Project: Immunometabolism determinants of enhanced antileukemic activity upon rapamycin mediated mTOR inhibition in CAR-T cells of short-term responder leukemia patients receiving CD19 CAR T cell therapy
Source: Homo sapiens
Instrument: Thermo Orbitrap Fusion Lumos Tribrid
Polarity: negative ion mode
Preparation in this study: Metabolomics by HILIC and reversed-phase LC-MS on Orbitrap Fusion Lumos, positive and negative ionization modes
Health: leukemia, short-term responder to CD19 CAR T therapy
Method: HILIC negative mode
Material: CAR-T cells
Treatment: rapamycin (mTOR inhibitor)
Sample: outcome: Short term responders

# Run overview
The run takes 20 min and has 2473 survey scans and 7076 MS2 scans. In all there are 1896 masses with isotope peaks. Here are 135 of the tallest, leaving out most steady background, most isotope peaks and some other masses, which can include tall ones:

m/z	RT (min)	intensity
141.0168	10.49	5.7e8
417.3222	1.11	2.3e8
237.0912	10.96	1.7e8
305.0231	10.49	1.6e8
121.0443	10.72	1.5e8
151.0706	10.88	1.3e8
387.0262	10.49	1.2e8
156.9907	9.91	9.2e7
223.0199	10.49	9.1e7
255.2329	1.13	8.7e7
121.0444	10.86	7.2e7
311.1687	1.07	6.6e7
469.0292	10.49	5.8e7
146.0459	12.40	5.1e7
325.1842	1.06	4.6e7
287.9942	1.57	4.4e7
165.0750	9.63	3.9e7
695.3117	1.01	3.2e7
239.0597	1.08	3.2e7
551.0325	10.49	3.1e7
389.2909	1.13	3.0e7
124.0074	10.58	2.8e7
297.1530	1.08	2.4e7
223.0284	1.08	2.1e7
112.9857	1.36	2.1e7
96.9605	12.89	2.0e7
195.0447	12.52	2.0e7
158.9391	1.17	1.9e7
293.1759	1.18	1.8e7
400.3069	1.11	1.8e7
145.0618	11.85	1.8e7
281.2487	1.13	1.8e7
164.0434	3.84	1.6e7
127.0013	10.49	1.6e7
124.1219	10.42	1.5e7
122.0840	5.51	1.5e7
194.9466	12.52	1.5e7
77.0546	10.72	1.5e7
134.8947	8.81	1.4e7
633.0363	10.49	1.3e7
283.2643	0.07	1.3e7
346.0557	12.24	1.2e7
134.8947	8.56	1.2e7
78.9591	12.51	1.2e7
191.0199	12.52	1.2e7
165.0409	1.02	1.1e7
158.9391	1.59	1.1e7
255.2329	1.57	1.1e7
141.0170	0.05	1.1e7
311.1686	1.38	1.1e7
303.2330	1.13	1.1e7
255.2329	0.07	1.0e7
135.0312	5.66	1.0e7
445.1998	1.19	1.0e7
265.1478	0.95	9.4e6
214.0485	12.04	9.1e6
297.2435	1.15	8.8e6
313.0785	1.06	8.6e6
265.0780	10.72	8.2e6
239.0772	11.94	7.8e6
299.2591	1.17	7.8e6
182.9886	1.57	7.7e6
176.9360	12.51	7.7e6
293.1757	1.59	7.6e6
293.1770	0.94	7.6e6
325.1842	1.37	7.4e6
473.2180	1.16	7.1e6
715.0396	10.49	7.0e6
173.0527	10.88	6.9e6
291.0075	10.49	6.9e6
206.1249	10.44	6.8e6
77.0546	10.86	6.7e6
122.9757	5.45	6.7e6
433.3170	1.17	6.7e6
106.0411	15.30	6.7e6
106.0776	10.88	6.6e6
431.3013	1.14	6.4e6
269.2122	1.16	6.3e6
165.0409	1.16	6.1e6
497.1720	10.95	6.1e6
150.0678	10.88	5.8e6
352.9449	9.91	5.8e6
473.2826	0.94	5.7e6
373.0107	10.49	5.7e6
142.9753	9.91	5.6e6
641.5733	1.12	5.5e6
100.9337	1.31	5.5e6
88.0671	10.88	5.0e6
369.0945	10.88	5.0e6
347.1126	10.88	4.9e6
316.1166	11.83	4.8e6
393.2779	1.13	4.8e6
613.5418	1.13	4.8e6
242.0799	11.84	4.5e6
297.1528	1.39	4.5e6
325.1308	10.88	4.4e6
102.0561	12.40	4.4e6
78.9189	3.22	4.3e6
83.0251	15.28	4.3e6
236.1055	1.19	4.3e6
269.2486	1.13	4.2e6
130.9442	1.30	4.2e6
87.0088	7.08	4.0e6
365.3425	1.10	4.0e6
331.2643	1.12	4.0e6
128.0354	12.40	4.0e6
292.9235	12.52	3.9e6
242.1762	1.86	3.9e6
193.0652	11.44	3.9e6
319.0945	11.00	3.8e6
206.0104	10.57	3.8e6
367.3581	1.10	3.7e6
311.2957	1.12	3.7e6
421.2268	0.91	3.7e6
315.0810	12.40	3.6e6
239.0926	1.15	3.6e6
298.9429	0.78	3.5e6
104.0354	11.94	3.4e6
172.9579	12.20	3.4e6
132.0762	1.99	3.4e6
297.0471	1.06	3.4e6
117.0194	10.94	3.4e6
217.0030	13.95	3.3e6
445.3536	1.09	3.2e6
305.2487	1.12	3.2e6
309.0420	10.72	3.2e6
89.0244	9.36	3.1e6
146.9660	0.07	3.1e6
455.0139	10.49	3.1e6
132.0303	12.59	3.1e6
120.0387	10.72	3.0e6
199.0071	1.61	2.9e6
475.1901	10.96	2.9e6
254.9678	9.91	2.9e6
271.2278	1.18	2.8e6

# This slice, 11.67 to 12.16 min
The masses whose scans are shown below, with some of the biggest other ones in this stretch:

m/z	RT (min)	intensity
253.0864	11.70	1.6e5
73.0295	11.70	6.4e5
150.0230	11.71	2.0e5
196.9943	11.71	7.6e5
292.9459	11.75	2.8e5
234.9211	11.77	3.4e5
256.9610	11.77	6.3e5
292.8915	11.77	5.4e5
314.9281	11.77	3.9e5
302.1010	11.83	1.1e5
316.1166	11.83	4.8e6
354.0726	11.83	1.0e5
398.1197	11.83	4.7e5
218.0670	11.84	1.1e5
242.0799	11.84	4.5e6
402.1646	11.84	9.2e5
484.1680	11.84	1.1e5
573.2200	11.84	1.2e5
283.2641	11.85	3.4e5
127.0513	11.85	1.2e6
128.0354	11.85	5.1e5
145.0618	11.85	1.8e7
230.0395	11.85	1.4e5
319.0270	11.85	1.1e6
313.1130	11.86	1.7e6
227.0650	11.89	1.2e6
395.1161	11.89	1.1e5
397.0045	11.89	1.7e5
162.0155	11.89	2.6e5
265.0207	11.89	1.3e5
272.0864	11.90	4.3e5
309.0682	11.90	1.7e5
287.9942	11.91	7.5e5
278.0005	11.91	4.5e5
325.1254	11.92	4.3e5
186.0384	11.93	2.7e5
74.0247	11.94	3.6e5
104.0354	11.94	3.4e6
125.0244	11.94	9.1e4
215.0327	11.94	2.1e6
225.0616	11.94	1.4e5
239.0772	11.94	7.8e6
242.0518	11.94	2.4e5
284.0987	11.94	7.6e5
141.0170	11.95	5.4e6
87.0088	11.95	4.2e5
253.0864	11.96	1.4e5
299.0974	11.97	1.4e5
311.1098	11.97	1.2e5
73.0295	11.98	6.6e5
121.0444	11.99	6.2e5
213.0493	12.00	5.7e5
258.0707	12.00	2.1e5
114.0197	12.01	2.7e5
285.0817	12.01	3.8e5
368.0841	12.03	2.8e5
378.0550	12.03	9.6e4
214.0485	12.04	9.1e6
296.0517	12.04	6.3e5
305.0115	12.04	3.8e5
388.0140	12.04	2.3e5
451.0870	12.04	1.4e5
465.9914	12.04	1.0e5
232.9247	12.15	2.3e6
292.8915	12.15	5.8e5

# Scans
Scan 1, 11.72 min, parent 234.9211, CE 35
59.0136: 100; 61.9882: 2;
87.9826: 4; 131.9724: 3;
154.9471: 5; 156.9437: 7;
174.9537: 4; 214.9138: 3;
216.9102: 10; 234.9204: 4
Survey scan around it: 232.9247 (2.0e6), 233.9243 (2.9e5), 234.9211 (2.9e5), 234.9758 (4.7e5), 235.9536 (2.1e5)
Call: Likely inorganic or metal-containing ion. The spectrum may be mixed.

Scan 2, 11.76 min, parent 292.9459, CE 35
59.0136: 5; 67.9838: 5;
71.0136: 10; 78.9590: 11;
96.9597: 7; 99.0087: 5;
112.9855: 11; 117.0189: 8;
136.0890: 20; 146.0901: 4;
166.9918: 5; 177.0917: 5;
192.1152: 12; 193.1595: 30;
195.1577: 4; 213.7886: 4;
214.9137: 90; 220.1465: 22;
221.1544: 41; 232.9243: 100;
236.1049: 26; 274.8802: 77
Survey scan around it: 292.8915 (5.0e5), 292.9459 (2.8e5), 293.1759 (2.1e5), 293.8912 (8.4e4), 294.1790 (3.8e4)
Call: Likely inorganic or metal-containing ion. The spectrum may be mixed.

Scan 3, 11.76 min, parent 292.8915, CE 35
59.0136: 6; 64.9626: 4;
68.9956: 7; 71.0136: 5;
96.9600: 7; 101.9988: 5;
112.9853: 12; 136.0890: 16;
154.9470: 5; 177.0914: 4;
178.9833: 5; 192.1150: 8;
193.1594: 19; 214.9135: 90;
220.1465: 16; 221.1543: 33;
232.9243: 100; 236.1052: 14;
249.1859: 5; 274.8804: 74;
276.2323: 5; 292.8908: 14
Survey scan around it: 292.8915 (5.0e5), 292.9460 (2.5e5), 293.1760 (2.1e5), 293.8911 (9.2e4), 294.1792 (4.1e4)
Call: Losses from the precursor: H2O to 274.8804. By mass alone: 71.0136 C3H3O2-, 59.0136 C2H3O2-.

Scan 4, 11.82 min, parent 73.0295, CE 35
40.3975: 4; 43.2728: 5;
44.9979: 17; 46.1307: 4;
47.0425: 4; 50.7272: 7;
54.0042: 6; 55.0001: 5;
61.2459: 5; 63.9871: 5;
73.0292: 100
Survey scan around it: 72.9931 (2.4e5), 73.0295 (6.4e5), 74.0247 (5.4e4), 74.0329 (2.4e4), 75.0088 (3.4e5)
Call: Composition C3H5O2-; not identified further.

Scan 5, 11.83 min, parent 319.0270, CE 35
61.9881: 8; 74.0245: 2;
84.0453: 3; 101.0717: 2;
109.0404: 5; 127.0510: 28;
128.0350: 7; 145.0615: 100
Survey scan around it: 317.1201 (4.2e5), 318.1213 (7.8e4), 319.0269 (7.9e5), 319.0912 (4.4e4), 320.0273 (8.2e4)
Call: By mass alone: 109.0404 C5H5N2O-. Tentative formulas, best first: C9H12N4O5PS-, score 0.50.

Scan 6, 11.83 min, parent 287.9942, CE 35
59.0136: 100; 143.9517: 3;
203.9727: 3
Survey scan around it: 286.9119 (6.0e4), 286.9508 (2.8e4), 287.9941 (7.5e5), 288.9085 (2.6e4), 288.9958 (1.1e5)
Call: By mass alone: 59.0136 C2H3O2-. Tentative formulas, best first: C8H8N3O5P2-, score 0.22; C8H6N3O7S-, score 0.08.

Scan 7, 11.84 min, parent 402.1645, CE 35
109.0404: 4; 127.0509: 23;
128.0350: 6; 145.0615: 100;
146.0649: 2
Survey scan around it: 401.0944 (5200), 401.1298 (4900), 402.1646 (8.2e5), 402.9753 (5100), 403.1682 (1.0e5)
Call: By mass alone: 145.0615 C5H9N2O3-, 128.0350 C5H6NO3-, 127.0509 C5H7N2O2-. Tentative formulas, best first: C16H20N9O4-, score 0.41.

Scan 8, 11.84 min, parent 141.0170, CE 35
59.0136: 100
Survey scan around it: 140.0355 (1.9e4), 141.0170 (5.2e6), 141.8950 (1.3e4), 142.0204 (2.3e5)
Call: Likely salt cluster ion: C4H6O4Na-. This scan alone may not settle the call.

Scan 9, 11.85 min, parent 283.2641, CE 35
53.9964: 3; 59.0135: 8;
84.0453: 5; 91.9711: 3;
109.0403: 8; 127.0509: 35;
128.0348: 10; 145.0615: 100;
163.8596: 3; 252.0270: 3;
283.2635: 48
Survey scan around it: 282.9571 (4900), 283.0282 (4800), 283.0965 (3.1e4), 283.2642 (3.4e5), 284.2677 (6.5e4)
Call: C18H35O2-; most likely C18H36O2 as [M-H]-. No structure assigned. Some main peaks are unassigned, so the spectrum may be mixed.

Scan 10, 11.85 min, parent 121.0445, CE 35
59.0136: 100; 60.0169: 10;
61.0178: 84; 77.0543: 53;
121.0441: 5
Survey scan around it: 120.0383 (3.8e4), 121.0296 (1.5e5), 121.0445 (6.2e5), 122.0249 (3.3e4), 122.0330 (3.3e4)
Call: Losses from the precursor: CO2 to 77.0543.

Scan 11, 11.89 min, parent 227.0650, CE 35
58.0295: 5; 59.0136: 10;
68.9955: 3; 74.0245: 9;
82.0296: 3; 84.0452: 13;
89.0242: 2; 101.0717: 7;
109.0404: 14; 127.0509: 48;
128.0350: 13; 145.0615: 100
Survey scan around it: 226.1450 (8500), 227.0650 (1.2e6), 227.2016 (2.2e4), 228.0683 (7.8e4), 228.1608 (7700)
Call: By mass alone: 145.0615 C5H9N2O3-, 128.0350 C5H6NO3-, 127.0509 C5H7N2O2-, 101.0717 C4H9N2O-, 84.0452 C4H6NO-, 74.0245 C2H4NO2-, 59.0136 C2H3O2-.

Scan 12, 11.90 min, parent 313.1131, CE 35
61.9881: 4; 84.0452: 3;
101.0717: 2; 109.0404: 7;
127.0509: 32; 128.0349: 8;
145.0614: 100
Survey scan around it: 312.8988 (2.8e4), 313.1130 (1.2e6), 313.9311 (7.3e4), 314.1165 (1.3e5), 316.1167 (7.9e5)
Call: Best ion formula, uncertain: C12H17N4O6-.
Annotated peaks:
m/z 145.0614 C5H9N2O3-
m/z 128.0349 C5H6NO3-
m/z 127.0509 C5H7N2O2-
m/z 109.0404 C5H5N2O-

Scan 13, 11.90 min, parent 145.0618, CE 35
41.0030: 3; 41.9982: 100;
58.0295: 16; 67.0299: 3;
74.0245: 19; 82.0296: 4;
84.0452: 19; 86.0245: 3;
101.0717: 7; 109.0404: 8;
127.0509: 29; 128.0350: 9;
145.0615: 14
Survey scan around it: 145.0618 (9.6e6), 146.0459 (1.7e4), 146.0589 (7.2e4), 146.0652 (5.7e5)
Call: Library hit: Glutamine; C5H10N2O3; [M-H]-; N=C(O)CCC(N)C(=O)O. Isomers are not excluded. Belongs to Carboxylic acids and derivatives.
Annotated peaks:
m/z 145.0615 precursor
m/z 128.0350 C5H6NO3- (loss of NH3)
m/z 127.0509 C5H7N2O2- (loss of H2O)
m/z 109.0404 C5H5N2O- (loss of 2 H2O)
m/z 101.0717 C4H9N2O- (loss of CO2)
m/z 86.0245 C3H4NO2- (loss of C2H5NO)
m/z 84.0452 C4H6NO- (loss of CH3NO2)
m/z 82.0296 C4H4NO- (loss of CH5NO2)
m/z 74.0245 C2H4NO2- glycinate
m/z 67.0299 C3H3N2- (loss of C2H6O3)
m/z 58.0295 C2H4NO- (loss of C3H5NO2)
m/z 41.9982 CNO-

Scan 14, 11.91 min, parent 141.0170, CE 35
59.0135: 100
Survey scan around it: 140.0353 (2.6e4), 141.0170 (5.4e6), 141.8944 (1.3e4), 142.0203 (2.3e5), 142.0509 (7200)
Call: Likely salt cluster ion: C4H6O4Na-. This scan alone may not settle the call.

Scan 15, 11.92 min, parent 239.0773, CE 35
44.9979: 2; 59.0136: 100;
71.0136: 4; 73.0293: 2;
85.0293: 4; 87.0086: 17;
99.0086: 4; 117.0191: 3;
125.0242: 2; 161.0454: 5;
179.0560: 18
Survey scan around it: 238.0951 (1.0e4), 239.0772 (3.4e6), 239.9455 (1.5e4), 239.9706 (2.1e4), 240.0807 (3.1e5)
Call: [M+CH3COO]- of C6H12O6; probably myo-Inositol, OC1C(O)C(O)C(O)C(O)C1O or a near isomer.
Annotated peaks:
m/z 179.0560 C6H11O6- (loss of C2H4O2)
m/z 161.0454 C6H9O5- (loss of C2H6O3)
m/z 99.0086 C4H3O3-
m/z 87.0086 C3H3O3-
m/z 59.0136 C2H3O2-

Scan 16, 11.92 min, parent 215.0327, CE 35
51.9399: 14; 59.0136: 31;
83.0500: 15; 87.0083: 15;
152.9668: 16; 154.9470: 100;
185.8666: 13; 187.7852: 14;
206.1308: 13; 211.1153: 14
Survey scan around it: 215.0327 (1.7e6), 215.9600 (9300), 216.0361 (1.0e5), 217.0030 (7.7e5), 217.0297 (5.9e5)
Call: Comes out with scan 15, and together they fit one molecule, C6H12O6, as [M+CH3COO]- there and [M+Cl]- here. That would make the ion C6H12ClO6-.

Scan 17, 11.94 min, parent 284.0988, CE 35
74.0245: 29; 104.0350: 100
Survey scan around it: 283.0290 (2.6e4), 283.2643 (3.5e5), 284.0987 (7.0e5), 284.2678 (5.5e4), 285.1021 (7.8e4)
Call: C9H18NO9-; most likely C9H19NO9 as [M-H]-. No structure assigned.
Chance of each structure:
NC(CO)C(=O)OC(O)C(O)C(O)C(O)C(O)CO as [M-H]- (in silico): 0.16
NC(CO)C(=O)OCC(O)C(O)C(O)CO as [M+HCOO]-: 0.07
something else: 0.77
Annotated peaks:
m/z 104.0350 C3H6NO3-
m/z 74.0245 C2H4NO2-

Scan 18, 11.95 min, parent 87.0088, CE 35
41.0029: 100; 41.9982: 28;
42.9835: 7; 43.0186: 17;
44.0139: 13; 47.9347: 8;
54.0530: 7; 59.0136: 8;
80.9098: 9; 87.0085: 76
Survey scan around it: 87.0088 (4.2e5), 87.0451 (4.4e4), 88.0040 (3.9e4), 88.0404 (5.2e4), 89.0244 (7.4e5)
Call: Composition C3H3O3-; not identified further. This scan alone may not settle the call.
Annotated peaks:
m/z 87.0085 precursor
m/z 59.0136 C2H3O2- (loss of CO)
m/z 43.0186 C2H3O- (loss of CO2)
m/z 41.0029 C2HO- (loss of CH2O2)

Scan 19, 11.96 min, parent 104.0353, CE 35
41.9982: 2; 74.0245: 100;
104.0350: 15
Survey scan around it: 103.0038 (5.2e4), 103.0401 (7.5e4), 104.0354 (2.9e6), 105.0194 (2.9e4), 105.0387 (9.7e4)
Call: [M-H]- of C3H7NO3; best candidate, uncertain: SERINE, NC(CO)C(=O)O. Class: Carboxylic acids and derivatives.
Chance of each structure for C3H7NO3 [M-H]-:
SERINE, NC(CO)C(=O)O: 0.66
something else: 0.34
Annotated peaks:
m/z 104.0350 precursor
m/z 74.0245 C2H4NO2- (loss of CH2O)

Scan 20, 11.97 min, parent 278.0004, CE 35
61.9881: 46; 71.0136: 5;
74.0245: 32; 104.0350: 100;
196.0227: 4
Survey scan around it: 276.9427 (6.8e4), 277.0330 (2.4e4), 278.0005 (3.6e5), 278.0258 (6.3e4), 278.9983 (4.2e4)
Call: By mass alone: 74.0245 C2H4NO2-. Possible markers: 74.0245 (glycinate). Tentative formulas, best first: C7H9N3O5PS-, score 0.27.

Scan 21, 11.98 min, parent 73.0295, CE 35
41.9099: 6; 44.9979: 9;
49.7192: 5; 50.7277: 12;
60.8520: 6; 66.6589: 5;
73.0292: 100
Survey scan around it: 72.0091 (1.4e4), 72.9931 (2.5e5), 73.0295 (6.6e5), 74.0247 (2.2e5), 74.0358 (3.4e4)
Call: C3H5O2-; most likely C3H6O2 as [M-H]-. No structure assigned.

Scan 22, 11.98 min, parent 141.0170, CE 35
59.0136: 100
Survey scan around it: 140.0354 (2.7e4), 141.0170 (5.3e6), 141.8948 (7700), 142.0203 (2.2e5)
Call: Likely salt cluster ion: C4H6O4Na-. This scan alone may not settle the call.

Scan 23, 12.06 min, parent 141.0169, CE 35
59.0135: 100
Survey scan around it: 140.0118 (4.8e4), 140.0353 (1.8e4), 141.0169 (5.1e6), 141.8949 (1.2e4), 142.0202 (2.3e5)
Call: Likely salt cluster ion: C4H6O4Na-. This scan alone may not settle the call.

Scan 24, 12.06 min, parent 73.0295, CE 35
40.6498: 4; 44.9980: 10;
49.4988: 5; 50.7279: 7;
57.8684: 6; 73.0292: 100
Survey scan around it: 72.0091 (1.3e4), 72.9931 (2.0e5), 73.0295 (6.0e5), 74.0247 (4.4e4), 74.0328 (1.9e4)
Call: Composition C3H5O2-; not identified further. This scan alone may not settle the call.

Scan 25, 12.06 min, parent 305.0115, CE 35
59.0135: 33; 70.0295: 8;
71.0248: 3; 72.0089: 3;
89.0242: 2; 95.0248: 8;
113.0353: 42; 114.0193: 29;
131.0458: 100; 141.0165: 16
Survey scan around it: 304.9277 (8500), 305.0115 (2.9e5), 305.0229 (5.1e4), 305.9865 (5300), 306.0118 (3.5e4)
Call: Best ion formula, uncertain: C8H8F3O9-. Another ion of the same compound would help confirm this. Some main peaks are unassigned, so the spectrum may be mixed.

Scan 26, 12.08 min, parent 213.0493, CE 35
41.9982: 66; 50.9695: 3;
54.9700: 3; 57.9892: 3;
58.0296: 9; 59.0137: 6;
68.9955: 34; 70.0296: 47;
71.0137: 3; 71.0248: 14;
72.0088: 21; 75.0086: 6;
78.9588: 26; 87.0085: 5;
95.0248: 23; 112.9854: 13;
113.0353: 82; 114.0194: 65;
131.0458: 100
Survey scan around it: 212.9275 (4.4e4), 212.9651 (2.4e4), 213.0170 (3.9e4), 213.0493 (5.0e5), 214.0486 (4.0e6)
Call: [M-H+HCOONa]- of C5H10N2O3; best candidate, uncertain: Glutamine, NC(=O)CCC(N)C(=O)O. Another ion of the same compound would help confirm this.
Annotated peaks:
m/z 131.0458 C4H7N2O3- (loss of C2H3NaO2)
m/z 114.0194 C4H4NO3- (loss of C2H6NNaO2)
m/z 113.0353 C4H5N2O2-
m/z 112.9854 C2H2NaO4-
m/z 95.0248 C4H3N2O-
m/z 87.0085 C3H3O3-
m/z 75.0086 C2H3O3-
m/z 72.0088 C2H2NO2-
m/z 71.0248 C2H3N2O-
m/z 70.0296 C3H4NO-
m/z 68.9955 CH2NaO2-
m/z 59.0137 C2H3O2-
m/z 58.0296 C2H4NO-
m/z 41.9982 CNO-

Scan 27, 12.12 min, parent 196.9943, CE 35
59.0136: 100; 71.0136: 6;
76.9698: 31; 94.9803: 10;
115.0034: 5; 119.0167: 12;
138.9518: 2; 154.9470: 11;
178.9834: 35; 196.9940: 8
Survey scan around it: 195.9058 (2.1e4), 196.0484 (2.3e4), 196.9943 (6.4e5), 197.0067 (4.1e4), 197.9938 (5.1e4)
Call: Losses from the precursor: H2O to 178.9834, C3H6 to 154.9470. Tentative formulas, best first: C5H9O4S2-, score 0.76. The first would be C5H10O4S2 as [M-H]-. Assuming C5H9O4S2-: assigned product ions: 178.9834 C5H7O3S2-, 154.9470 C2H3O4S2-, 119.0167 C4H7O2S-, 115.0034 C4H3O4-, 94.9803 CH3O3S-, 76.9698 CHO2S-, 71.0136 C3H3O2-, 59.0136 C2H3O2-.

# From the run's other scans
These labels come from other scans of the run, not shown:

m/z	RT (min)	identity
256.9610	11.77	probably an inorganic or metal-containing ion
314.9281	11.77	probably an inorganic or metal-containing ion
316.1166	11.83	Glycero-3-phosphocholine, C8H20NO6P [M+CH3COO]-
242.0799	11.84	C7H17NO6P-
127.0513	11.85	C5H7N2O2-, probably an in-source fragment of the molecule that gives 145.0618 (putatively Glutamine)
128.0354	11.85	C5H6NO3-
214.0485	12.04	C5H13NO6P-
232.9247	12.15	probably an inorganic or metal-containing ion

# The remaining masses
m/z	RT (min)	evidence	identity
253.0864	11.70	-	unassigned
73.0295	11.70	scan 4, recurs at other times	probably C3H5O2- (perhaps background, or a peak's tail)
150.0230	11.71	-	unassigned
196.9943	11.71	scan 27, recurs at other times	unassigned (perhaps background, or a peak's tail)
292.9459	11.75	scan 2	probably an inorganic or metal-containing ion
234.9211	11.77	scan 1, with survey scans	probably an isotope peak of 232.9247
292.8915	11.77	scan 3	unassigned
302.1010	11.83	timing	probably [M+HCOO]- of the molecule that gives 316.1166 (Glycero-3-phosphocholine)
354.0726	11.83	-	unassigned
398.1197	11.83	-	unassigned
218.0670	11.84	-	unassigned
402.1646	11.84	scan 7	unassigned
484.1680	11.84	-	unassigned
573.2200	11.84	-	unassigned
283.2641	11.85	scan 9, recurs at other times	probably C18H36O2 [M-H]- (the spectrum may be mixed) (perhaps background, or a peak's tail)
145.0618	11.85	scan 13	putatively Glutamine, C5H10N2O3 [M-H]-
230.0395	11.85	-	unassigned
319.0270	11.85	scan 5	unassigned
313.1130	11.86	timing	probably [2M+Na-2H]- of the molecule that gives 145.0618 (putatively Glutamine)
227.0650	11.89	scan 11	unassigned
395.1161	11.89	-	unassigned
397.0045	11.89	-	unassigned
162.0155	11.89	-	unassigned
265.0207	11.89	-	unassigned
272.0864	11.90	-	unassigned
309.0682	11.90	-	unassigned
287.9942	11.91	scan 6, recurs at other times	unassigned (perhaps background, or a peak's tail)
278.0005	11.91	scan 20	unassigned
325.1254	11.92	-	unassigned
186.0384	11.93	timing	probably [M-H+CH3COONa]- of the molecule that gives 104.0354 (tentatively SERINE)
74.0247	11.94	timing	probably an in-source fragment of the molecule that gives 104.0354 (tentatively SERINE)
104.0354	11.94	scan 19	tentatively SERINE, C3H7NO3 [M-H]-
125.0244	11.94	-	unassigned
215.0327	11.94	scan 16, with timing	probably [M+Cl]- of the molecule that gives 239.0772 (likely myo-Inositol or an isomer)
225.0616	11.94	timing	probably [M+HCOO]- of the molecule that gives 239.0772 (likely myo-Inositol or an isomer)
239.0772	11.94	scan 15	likely myo-Inositol or an isomer, C6H12O6 [M+CH3COO]-
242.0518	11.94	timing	probably [M+NO3]- of the molecule that gives 239.0772 (likely myo-Inositol or an isomer)
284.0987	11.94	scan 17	probably C9H19NO9 [M-H]-
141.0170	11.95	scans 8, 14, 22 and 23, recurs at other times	probably a salt cluster ion (perhaps background, or a peak's tail)
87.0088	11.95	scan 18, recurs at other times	probably C3H3O3- (perhaps background, or a peak's tail)
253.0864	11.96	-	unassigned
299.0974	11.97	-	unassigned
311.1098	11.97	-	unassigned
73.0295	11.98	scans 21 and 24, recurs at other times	probably C3H6O2 [M-H]- (perhaps background, or a peak's tail)
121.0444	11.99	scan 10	unassigned
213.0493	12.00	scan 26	tentatively Glutamine, C5H10N2O3 [M-H+HCOONa]-
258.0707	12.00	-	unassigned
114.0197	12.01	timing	probably an in-source fragment of the molecule that gives 213.0493 (tentatively Glutamine)
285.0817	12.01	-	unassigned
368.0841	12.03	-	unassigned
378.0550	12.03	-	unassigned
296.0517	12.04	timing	probably [M-H+CH3COONa]- of the molecule that gives 214.0485 (C5H14NO6P)
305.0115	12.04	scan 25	tentatively C8H8F3O9- (the spectrum may be mixed)
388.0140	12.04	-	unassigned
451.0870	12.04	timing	probably [2M+Na-2H]- of the molecule that gives 214.0485 (C5H14NO6P)
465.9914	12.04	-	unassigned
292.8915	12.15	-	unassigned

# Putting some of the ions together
- At 11.83 min, 2 masses probably come from one molecule, Glycero-3-phosphocholine (C8H20NO6P): 316.1166 [M+CH3COO]- and 302.1010 [M+HCOO]-.
- At 11.85 min, 3 masses probably come from one molecule, putatively Glutamine (C5H10N2O3): 145.0618 [M-H]-, 313.1130 [2M+Na-2H]- and 127.0513 fragment.
- At 11.94 min, 4 masses probably come from one molecule, likely myo-Inositol or an isomer (C6H12O6): 239.0772 [M+CH3COO]-, 225.0616 [M+HCOO]-, 215.0327 [M+Cl]- and 242.0518 [M+NO3]-.
- At 11.94 min, 3 masses probably come from one molecule, tentatively SERINE (C3H7NO3): 104.0354 [M-H]-, 186.0384 [M-H+CH3COONa]- and 74.0247 fragment.
- At 12.00 min, 2 masses probably come from one molecule, tentatively Glutamine (C5H10N2O3): 213.0493 [M-H+HCOONa]- and 114.0197 fragment.
- At 12.04 min, 3 masses probably come from one molecule, C5H14NO6P: 214.0485 [M-H]-, 296.0517 [M-H+CH3COONa]- and 451.0870 [2M+Na-2H]-.